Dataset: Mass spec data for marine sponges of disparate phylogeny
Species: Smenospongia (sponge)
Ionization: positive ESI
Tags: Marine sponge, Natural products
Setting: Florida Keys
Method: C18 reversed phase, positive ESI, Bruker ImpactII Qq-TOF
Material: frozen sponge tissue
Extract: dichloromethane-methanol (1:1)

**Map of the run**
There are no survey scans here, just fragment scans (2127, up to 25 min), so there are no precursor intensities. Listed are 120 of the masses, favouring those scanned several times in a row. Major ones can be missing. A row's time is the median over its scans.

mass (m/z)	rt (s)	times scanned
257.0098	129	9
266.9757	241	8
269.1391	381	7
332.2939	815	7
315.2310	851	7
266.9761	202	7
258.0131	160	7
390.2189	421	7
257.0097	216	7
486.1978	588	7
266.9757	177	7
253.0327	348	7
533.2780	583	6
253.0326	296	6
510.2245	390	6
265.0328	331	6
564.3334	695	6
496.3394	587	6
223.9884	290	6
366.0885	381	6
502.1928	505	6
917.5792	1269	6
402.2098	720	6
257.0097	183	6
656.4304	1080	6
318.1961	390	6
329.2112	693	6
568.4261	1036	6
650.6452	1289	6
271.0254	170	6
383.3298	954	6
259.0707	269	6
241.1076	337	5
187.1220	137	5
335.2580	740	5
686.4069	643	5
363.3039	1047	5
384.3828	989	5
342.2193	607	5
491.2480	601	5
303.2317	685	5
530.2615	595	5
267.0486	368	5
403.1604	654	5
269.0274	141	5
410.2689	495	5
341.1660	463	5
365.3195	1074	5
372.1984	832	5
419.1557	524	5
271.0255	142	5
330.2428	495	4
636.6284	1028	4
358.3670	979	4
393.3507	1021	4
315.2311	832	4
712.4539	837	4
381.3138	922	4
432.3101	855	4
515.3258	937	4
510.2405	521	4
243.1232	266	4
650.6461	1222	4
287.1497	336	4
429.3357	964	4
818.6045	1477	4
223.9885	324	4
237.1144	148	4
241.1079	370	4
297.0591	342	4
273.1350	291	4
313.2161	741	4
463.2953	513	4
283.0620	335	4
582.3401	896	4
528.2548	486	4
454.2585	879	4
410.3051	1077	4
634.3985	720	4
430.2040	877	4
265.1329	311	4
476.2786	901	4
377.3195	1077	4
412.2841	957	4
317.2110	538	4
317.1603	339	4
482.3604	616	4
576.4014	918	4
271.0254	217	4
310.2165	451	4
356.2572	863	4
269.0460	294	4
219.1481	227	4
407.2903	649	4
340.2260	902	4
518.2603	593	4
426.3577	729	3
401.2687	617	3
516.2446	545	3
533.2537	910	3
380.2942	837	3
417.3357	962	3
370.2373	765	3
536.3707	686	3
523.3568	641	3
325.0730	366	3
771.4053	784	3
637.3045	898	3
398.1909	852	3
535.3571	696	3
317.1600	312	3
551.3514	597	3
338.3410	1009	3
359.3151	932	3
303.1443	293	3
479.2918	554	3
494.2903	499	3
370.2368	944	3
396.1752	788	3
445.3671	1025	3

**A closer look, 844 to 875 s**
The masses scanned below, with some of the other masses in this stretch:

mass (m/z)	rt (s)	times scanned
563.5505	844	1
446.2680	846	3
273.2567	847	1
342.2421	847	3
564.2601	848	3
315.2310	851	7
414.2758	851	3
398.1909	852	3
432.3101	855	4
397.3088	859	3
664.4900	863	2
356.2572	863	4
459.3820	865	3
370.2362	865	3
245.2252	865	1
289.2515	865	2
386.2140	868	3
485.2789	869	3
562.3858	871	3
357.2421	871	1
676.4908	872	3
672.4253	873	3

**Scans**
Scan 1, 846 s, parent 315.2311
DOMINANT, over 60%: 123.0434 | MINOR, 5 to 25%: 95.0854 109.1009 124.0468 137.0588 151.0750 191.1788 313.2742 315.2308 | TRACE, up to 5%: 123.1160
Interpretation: Fragment formulas: 137.0588 C8H9O2+, 123.0434 C7H7O2+. C21H31O2+; most likely C21H30O2 as [M+H]+. No structure assigned. (p = 0.90).
Candidates for C21H30O2 [M+H]+, with the chance of each: CC1=CCC2C(C)(C)CCCC2(C)C1Cc1cc(O)ccc1O 0.10; CC1CCC2C(C)(C)CCCC23Oc2ccc(O)cc2CC13C 0.05; CC1(C)CCCC2(C)C1CCC1(C)Oc3ccc(O)cc3CC12 0.05; CC1(C)CCCC2(C)C1CCC1(C)Oc3cccc(O)c3CC12 0.04; CC1CCC2=C(CCCC2(C)C)C1(C)Cc1cc(O)ccc1O 0.03; other 0.73

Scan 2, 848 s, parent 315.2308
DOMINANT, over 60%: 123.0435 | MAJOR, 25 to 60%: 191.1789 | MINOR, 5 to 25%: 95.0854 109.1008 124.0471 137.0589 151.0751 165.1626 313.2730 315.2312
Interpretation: Fragment formulas: 137.0589 C8H9O2+, 123.0435 C7H7O2+. C21H31O2+; most likely C21H30O2 as [M+H]+. No structure assigned. (p = 0.90).
Candidates for C21H30O2 [M+H]+, with the chance of each: CC1=CCC2C(C)(C)CCCC2(C)C1Cc1cc(O)ccc1O 0.10; CC1CCC2C(C)(C)CCCC23Oc2ccc(O)cc2CC13C 0.05; CC1(C)CCCC2(C)C1CCC1(C)Oc3ccc(O)cc3CC12 0.05; CC1(C)CCCC2(C)C1CCC1(C)Oc3cccc(O)c3CC12 0.04; CC1CCC2=C(CCCC2(C)C)C1(C)Cc1cc(O)ccc1O 0.03; other 0.73

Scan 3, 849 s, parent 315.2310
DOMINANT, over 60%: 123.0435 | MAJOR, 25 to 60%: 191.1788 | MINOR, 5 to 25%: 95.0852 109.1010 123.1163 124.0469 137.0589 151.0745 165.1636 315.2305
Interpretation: Peaks explained: 165.1636 C12H21+, 151.0745 C9H11O2+, 137.0589 C8H9O2+, 123.0435 C7H7O2+, 109.1010 C8H13+, 95.0852 C7H11+. C21H31O2+; most likely C21H30O2 as [M+H]+. No structure assigned. (p = 0.90).
Candidates for C21H30O2 [M+H]+, with the chance of each: CC1=CCC2C(C)(C)CCCC2(C)C1Cc1cc(O)ccc1O 0.10; CC1CCC2C(C)(C)CCCC23Oc2ccc(O)cc2CC13C 0.05; CC1(C)CCCC2(C)C1CCC1(C)Oc3ccc(O)cc3CC12 0.05; CC1(C)CCCC2(C)C1CCC1(C)Oc3cccc(O)c3CC12 0.04; CC1CCC2=C(CCCC2(C)C)C1(C)Cc1cc(O)ccc1O 0.03; other 0.73

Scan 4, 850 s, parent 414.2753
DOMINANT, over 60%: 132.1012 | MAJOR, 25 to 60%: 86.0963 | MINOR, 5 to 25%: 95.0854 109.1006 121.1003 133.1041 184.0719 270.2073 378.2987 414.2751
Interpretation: Precursor loses HCl to 378.2987. By mass alone: 109.1006 C8H13+, 95.0854 C7H11+, 86.0963 C5H12N+. Candidate ion formulas, none certain: C24H36N3O3+ 0.30. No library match.

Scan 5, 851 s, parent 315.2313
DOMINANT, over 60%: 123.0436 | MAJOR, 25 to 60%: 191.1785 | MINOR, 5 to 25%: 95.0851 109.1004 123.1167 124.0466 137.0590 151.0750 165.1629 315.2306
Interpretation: Peaks explained: 137.0590 C8H9O2+, 123.0436 C7H7O2+, 109.1004 C8H13+, 95.0851 C7H11+. C21H31O2+; most likely C21H30O2 as [M+H]+. No structure assigned. (p = 0.90).
Candidates for C21H30O2 [M+H]+, with the chance of each: CC1=CCC2C(C)(C)CCCC2(C)C1Cc1cc(O)ccc1O 0.10; CC1CCC2C(C)(C)CCCC23Oc2ccc(O)cc2CC13C 0.05; CC1(C)CCCC2(C)C1CCC1(C)Oc3ccc(O)cc3CC12 0.05; CC1(C)CCCC2(C)C1CCC1(C)Oc3cccc(O)c3CC12 0.04; CC1CCC2=C(CCCC2(C)C)C1(C)Cc1cc(O)ccc1O 0.03; other 0.73

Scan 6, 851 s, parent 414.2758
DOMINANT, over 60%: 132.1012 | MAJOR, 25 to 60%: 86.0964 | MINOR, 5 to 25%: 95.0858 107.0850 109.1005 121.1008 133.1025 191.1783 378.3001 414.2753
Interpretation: Precursor loses HCl to 378.3001. By mass alone: 121.1008 C9H13+, 107.0850 C8H11+, 95.0858 C7H11+, 86.0964 C5H12N+. Candidate ion formulas, none certain: C22H41NO4P+ 0.25; C24H36N3O3+ 0.17. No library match.

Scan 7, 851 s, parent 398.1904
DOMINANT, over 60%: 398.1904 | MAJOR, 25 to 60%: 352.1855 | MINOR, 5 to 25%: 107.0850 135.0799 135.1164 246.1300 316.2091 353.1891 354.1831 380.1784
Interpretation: Precursor loses H2O to 380.1784, CH2O2 to 352.1855. By mass alone: 135.1164 C10H15+, 107.0850 C8H11+. No formula scored well. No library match.

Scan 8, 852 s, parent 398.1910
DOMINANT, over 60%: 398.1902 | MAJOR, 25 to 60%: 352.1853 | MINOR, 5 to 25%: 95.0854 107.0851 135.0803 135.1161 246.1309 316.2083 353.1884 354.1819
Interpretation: Precursor loses CH2O2 to 352.1853. By mass alone: 107.0851 C8H11+, 95.0854 C7H11+. No formula scored well. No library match.

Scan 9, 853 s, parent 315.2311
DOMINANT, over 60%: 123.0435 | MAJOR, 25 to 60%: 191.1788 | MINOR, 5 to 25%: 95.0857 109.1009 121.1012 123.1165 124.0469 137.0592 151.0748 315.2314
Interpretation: Fragments: 137.0592 C8H9O2+, 123.0435 C7H7O2+. C21H31O2+; most likely C21H30O2 as [M+H]+. No structure assigned. (p = 0.90).
Candidates for C21H30O2 [M+H]+, with the chance of each: CC1=CCC2C(C)(C)CCCC2(C)C1Cc1cc(O)ccc1O 0.10; CC1CCC2C(C)(C)CCCC23Oc2ccc(O)cc2CC13C 0.05; CC1(C)CCCC2(C)C1CCC1(C)Oc3ccc(O)cc3CC12 0.05; CC1(C)CCCC2(C)C1CCC1(C)Oc3cccc(O)c3CC12 0.04; CC1CCC2=C(CCCC2(C)C)C1(C)Cc1cc(O)ccc1O 0.03; other 0.73

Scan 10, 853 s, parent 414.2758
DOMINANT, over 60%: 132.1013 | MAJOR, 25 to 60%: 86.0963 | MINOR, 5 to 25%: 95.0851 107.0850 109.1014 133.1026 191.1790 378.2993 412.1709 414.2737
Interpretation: Precursor loses HCl to 378.2993. By mass alone: 109.1014 C8H13+, 107.0850 C8H11+, 95.0851 C7H11+, 86.0963 C5H12N+. Candidate ion formulas, none certain: C22H41NO4P+ 0.47. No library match.

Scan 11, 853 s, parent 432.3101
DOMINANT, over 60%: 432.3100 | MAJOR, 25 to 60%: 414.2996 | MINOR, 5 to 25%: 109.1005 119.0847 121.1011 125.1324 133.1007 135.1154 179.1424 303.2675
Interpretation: Peaks explained: 414.2996 C26H40NO3+, 303.2675 C21H35O+, 179.1424 C12H19O+, 109.1005 C8H13+. The ion is C26H42NO4+. (p = 0.99)

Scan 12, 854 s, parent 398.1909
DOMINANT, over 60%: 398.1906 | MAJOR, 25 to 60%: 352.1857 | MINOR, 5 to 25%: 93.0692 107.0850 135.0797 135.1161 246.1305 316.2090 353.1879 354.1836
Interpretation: Precursor loses CH2O2 to 352.1857. By mass alone: 107.0850 C8H11+. No formula scored well. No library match.

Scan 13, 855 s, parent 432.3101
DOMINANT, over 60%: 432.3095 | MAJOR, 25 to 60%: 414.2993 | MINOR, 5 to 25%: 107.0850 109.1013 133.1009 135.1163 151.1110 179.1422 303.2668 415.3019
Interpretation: Assigned ions: 414.2993 C26H40NO3+, 303.2668 C21H35O+, 179.1422 C12H19O+, 151.1110 C10H15O+, 135.1163 C10H15+, 107.0850 C8H11+. The ion is C26H42NO4+. (p = 0.91)

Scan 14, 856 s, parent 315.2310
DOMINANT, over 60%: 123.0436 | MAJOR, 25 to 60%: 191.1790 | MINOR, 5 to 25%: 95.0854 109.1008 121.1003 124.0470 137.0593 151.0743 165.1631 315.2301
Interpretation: Peaks explained: 151.0743 C9H11O2+, 123.0436 C7H7O2+, 109.1008 C8H13+. C21H31O2+; most likely C21H30O2 as [M+H]+. No structure assigned. (p = 0.90).
Candidates for C21H30O2 [M+H]+, with the chance of each: CC1=CCC2C(C)(C)CCCC2(C)C1Cc1cc(O)ccc1O 0.10; CC1CCC2C(C)(C)CCCC23Oc2ccc(O)cc2CC13C 0.05; CC1(C)CCCC2(C)C1CCC1(C)Oc3ccc(O)cc3CC12 0.05; CC1(C)CCCC2(C)C1CCC1(C)Oc3cccc(O)c3CC12 0.04; CC1CCC2=C(CCCC2(C)C)C1(C)Cc1cc(O)ccc1O 0.03; other 0.73

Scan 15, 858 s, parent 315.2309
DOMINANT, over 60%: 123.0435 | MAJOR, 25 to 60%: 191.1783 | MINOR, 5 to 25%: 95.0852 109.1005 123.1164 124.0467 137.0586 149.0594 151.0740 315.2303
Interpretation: Fragment formulas: 137.0586 C8H9O2+, 123.0435 C7H7O2+. C21H31O2+; most likely C21H30O2 as [M+H]+. No structure assigned. (p = 0.90).
Candidates for C21H30O2 [M+H]+, with the chance of each: CC1=CCC2C(C)(C)CCCC2(C)C1Cc1cc(O)ccc1O 0.10; CC1CCC2C(C)(C)CCCC23Oc2ccc(O)cc2CC13C 0.05; CC1(C)CCCC2(C)C1CCC1(C)Oc3ccc(O)cc3CC12 0.05; CC1(C)CCCC2(C)C1CCC1(C)Oc3cccc(O)c3CC12 0.04; CC1CCC2=C(CCCC2(C)C)C1(C)Cc1cc(O)ccc1O 0.03; other 0.73

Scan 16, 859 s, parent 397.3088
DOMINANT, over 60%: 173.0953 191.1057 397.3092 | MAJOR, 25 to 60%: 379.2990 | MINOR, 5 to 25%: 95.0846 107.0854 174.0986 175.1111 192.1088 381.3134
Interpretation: Precursor loses H2O to 379.2990. C27H41O2+; most likely C27H40O2 as [M+H]+. No structure assigned. (p = 0.85).
Candidates for C27H40O2 [M+H]+, with the chance of each: CC(C)=CCCC(C)C1CCC2C3=C(CCC21C)C1(C)CCC(O)CC1=CC3=O (in silico) 0.13; other 0.87

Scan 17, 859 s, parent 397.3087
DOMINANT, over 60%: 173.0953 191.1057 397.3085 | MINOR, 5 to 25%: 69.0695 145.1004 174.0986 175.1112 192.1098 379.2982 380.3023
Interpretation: Assigned ions: 379.2982 C27H39O+, 191.1057 C12H15O2+, 173.0953 C12H13O+. C27H41O2+; most likely C27H40O2 as [M+H]+. No structure assigned. (p = 0.85). Likely class: Steroids and steroid derivatives.
Candidates for C27H40O2 [M+H]+, with the chance of each: CC(C)=CCCC(C)C1CCC2C3=C(CCC21C)C1(C)CCC(O)CC1=CC3=O (in silico) 0.13; other 0.87

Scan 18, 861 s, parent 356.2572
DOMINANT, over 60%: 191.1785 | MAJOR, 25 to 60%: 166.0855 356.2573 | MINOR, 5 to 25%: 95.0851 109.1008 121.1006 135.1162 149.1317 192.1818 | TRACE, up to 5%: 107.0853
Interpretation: Fragments: 166.0855 C9H12NO2+, 135.1162 C10H15+. C23H34NO2+; most likely C23H33NO2 as [M+H]+. No structure assigned. (p = 0.84).
Candidates for C23H33NO2 [M+H]+, with the chance of each: CC1=CCCC2C1(C)CCC(C)C2(C)CC1=CC(=O)C(N(C)C)=CC1=O 0.09; CC1=CCCC2C1(C)CCC(C)C2(C)CC1=CC(=O)C=C(N(C)C)C1=O 0.08; CCNC1=CC(=O)C=C(CC2(C)C(C)CCC3(C)C(C)=CCCC32)C1=O 0.04; CCNC1=CC(=O)C(CC2(C)C(C)CCC3(C)C(C)=CCCC32)=CC1=O 0.04; other 0.75

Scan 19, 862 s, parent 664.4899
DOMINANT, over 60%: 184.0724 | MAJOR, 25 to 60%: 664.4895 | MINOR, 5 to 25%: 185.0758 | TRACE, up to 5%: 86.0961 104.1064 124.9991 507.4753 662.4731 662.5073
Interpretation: phosphatidylcholine; PC 27:0; C35H70NO8P; [M+H]+. Sum composition; the individual chains are not resolved.

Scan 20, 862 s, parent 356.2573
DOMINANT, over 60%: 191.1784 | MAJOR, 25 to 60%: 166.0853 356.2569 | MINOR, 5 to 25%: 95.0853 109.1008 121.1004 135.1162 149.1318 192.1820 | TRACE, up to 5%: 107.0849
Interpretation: Fragment formulas: 166.0853 C9H12NO2+, 135.1162 C10H15+. C23H34NO2+; most likely C23H33NO2 as [M+H]+. No structure assigned. (p = 0.84).
Candidates for C23H33NO2 [M+H]+, with the chance of each: CC1=CCCC2C1(C)CCC(C)C2(C)CC1=CC(=O)C(N(C)C)=CC1=O 0.09; CC1=CCCC2C1(C)CCC(C)C2(C)CC1=CC(=O)C=C(N(C)C)C1=O 0.08; CCNC1=CC(=O)C=C(CC2(C)C(C)CCC3(C)C(C)=CCCC32)C1=O 0.04; CCNC1=CC(=O)C(CC2(C)C(C)CCC3(C)C(C)=CCCC32)=CC1=O 0.04; other 0.75

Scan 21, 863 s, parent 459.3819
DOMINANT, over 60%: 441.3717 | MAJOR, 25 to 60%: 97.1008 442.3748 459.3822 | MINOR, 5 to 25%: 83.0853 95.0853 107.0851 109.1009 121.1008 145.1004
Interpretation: Assigned product ions: 441.3717 C30H49O2+, 107.0851 C8H11+, 97.1008 C7H13+. C30H51O3+; most likely C30H50O3 as [M+H]+. No structure assigned. (p = 0.91).
Candidates for C30H50O3 [M+H]+, with the chance of each: Secogorgosterol, CC(C)C(C)C1(C)CC1C(C)C1CCC(C2CC=C3CC(O)CCC3(C)C2=O)C1(C)CCO 0.33; other 0.67

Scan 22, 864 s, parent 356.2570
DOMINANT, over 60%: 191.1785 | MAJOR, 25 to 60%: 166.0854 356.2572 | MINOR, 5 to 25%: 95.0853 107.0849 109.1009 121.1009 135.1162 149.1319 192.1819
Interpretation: Peaks explained: 166.0854 C9H12NO2+, 135.1162 C10H15+, 95.0853 C7H11+. C23H34NO2+; most likely C23H33NO2 as [M+H]+. No structure assigned. (p = 0.84).
Candidates for C23H33NO2 [M+H]+, with the chance of each: CC1=CCCC2C1(C)CCC(C)C2(C)CC1=CC(=O)C(N(C)C)=CC1=O 0.09; CC1=CCCC2C1(C)CCC(C)C2(C)CC1=CC(=O)C=C(N(C)C)C1=O 0.08; CCNC1=CC(=O)C=C(CC2(C)C(C)CCC3(C)C(C)=CCCC32)C1=O 0.04; CCNC1=CC(=O)C(CC2(C)C(C)CCC3(C)C(C)=CCCC32)=CC1=O 0.04; other 0.75

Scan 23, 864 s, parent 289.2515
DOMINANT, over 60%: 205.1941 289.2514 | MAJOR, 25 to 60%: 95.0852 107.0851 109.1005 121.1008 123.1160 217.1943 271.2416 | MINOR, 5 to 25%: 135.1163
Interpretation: Fragments: 271.2416 C20H31+, 205.1941 C15H25+, 109.1005 C8H13+. The ion is C20H33O+. (p = 1.00)

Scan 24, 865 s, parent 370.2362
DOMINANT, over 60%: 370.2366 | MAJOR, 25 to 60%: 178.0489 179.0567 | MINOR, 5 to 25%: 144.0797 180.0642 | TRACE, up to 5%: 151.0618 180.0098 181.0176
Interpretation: Fragment formulas: 180.0642 C9H10NO3+, 178.0489 C9H8NO3+, 144.0797 C10H10N+. C23H32NO3+; most likely C23H31NO3 as [M+H]+. No structure assigned. (p = 0.97)

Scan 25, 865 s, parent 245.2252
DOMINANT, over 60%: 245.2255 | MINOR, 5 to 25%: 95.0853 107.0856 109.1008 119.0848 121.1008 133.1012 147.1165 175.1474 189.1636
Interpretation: Precursor loses C4H8 to 189.1636. Assigned product ions: 189.1636 C14H21+, 175.1474 C13H19+, 133.1012 C10H13+, 119.0848 C9H11+. Tentative composition C18H29+. (p = 0.80).
Candidates, with the chance of each: CCC=CC=C(C)C=CC1=C(C)CCCC1(C)C as [M+H]+ 0.29; octadeca-7,9,12,15-tetraen-6-ol, CCC=CCC=CCC=CC=CC(O)CCCCC as [M+H-H2O]+ 0.26; other 0.45

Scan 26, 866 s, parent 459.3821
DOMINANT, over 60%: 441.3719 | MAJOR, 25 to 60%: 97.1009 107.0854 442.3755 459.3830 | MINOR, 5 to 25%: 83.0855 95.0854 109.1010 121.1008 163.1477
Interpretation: Peaks explained: 441.3719 C30H49O2+, 107.0854 C8H11+, 97.1009 C7H13+. C30H51O3+; most likely C30H50O3 as [M+H]+. No structure assigned. (p = 0.91).
Candidates for C30H50O3 [M+H]+, with the chance of each: Secogorgosterol, CC(C)C(C)C1(C)CC1C(C)C1CCC(C2CC=C3CC(O)CCC3(C)C2=O)C1(C)CCO 0.33; other 0.67

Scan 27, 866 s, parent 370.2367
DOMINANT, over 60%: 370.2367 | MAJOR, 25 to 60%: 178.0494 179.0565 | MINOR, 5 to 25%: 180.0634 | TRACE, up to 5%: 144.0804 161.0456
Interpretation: Fragment formulas: 178.0494 C9H8NO3+, 144.0804 C10H10N+. C23H32NO3+; most likely C23H31NO3 as [M+H]+. No structure assigned. (p = 0.98)

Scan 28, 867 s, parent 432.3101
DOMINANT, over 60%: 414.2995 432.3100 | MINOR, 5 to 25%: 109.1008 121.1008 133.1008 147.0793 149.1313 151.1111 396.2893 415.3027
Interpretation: Peaks explained: 414.2995 C26H40NO3+, 109.1008 C8H13+. The ion is C26H42NO4+. (p = 1.00)

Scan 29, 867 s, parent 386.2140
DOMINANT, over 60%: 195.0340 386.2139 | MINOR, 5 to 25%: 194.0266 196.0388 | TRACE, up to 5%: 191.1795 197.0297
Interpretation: Candidate ion formulas, none certain: C23H32NO2S+ 0.26. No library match.

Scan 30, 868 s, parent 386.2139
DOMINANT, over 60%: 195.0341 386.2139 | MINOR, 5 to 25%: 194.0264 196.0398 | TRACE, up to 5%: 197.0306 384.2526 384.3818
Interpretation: Candidate ion formulas, none certain: C23H32NO2S+ 0.31. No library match.

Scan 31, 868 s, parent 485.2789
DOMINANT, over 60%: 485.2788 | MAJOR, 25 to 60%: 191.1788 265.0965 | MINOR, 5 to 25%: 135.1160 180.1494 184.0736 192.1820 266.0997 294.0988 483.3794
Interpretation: No formula scored well. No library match.

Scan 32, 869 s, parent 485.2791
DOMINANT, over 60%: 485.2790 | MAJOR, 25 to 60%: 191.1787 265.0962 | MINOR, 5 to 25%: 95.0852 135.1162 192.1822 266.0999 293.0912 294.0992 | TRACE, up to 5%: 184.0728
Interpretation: By mass alone: 135.1162 C10H15+, 95.0852 C7H11+. No formula scored well. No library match.

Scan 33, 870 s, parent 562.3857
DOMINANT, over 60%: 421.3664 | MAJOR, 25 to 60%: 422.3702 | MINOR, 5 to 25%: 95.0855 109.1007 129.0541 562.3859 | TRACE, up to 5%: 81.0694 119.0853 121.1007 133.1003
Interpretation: Peaks explained: 421.3664 C27H49O3+, 133.1003 C10H13+, 129.0541 C6H9O3+, 109.1007 C8H13+, 95.0855 C7H11+, 81.0694 C6H9+. Level 3: LPE 24:2 | C29H56NO7P | [M+H]+.

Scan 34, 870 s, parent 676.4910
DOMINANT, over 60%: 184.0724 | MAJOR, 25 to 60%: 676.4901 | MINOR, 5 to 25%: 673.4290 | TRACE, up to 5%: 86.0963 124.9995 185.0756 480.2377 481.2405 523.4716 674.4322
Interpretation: [M+H]+ of PC 28:1, C36H70NO8P (rule-based lipid annotation).

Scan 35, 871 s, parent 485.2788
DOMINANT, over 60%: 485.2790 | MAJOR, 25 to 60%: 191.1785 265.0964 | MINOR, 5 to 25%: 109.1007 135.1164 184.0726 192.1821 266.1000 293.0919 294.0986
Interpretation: By mass alone: 135.1164 C10H15+, 109.1007 C8H13+. No formula scored well. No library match.

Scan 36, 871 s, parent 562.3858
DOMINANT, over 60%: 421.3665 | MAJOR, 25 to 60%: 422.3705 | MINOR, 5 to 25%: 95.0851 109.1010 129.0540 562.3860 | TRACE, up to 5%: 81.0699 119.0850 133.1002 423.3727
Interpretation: Fragments: 421.3665 C27H49O3+, 129.0540 C6H9O3+, 95.0851 C7H11+. Fragments are those of a lysophosphatidylethanolamine. Mass fits LPE 24:2, C29H56NO7P, as [M+H]+. The chain is known only by its carbons and double bonds.

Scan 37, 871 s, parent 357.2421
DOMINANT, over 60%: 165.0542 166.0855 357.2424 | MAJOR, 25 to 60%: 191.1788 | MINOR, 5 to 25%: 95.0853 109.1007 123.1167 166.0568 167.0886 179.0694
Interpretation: Fragment formulas: 165.0542 C9H9O3+, 95.0853 C7H11+. C23H33O3+; most likely C23H32O3 as [M+H]+. No structure assigned. (p = 0.84)

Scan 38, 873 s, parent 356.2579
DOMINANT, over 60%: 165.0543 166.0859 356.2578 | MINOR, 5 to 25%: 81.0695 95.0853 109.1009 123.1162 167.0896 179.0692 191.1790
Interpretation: Assigned product ions: 166.0859 C9H12NO2+, 109.1009 C8H13+, 95.0853 C7H11+, 81.0695 C6H9+. C23H34NO2+; most likely C23H33NO2 as [M+H]+. No structure assigned. (p = 0.94) Likely class: Prenol lipids.

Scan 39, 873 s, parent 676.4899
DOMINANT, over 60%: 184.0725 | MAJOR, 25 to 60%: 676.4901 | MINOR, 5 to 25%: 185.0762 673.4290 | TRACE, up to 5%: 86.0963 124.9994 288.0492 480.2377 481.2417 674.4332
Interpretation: Lipid: PC 28:1 (C36H70NO8P, [M+H]+).

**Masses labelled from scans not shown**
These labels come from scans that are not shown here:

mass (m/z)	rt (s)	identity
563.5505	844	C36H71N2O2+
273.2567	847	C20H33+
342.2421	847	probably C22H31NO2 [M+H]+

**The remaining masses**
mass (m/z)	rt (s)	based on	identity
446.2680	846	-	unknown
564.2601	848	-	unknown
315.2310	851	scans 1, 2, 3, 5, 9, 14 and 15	probably C21H30O2 [M+H]+
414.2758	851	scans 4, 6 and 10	unknown
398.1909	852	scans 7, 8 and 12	unknown
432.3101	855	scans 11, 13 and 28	C26H42NO4+
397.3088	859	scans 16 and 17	probably C27H40O2 [M+H]+
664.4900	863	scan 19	PC 27:0, C35H70NO8P [M+H]+
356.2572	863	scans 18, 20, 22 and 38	probably C23H33NO2 [M+H]+
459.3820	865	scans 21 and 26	probably C30H50O3 [M+H]+
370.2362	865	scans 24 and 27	probably C23H31NO3 [M+H]+
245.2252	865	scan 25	tentatively C18H29+
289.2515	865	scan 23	C20H33O+
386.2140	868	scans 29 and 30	unknown
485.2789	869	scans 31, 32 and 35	unknown
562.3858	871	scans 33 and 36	LPE 24:2, C29H56NO7P [M+H]+
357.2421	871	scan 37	probably C23H32O3 [M+H]+
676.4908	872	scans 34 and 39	PC 28:1, C36H70NO8P [M+H]+
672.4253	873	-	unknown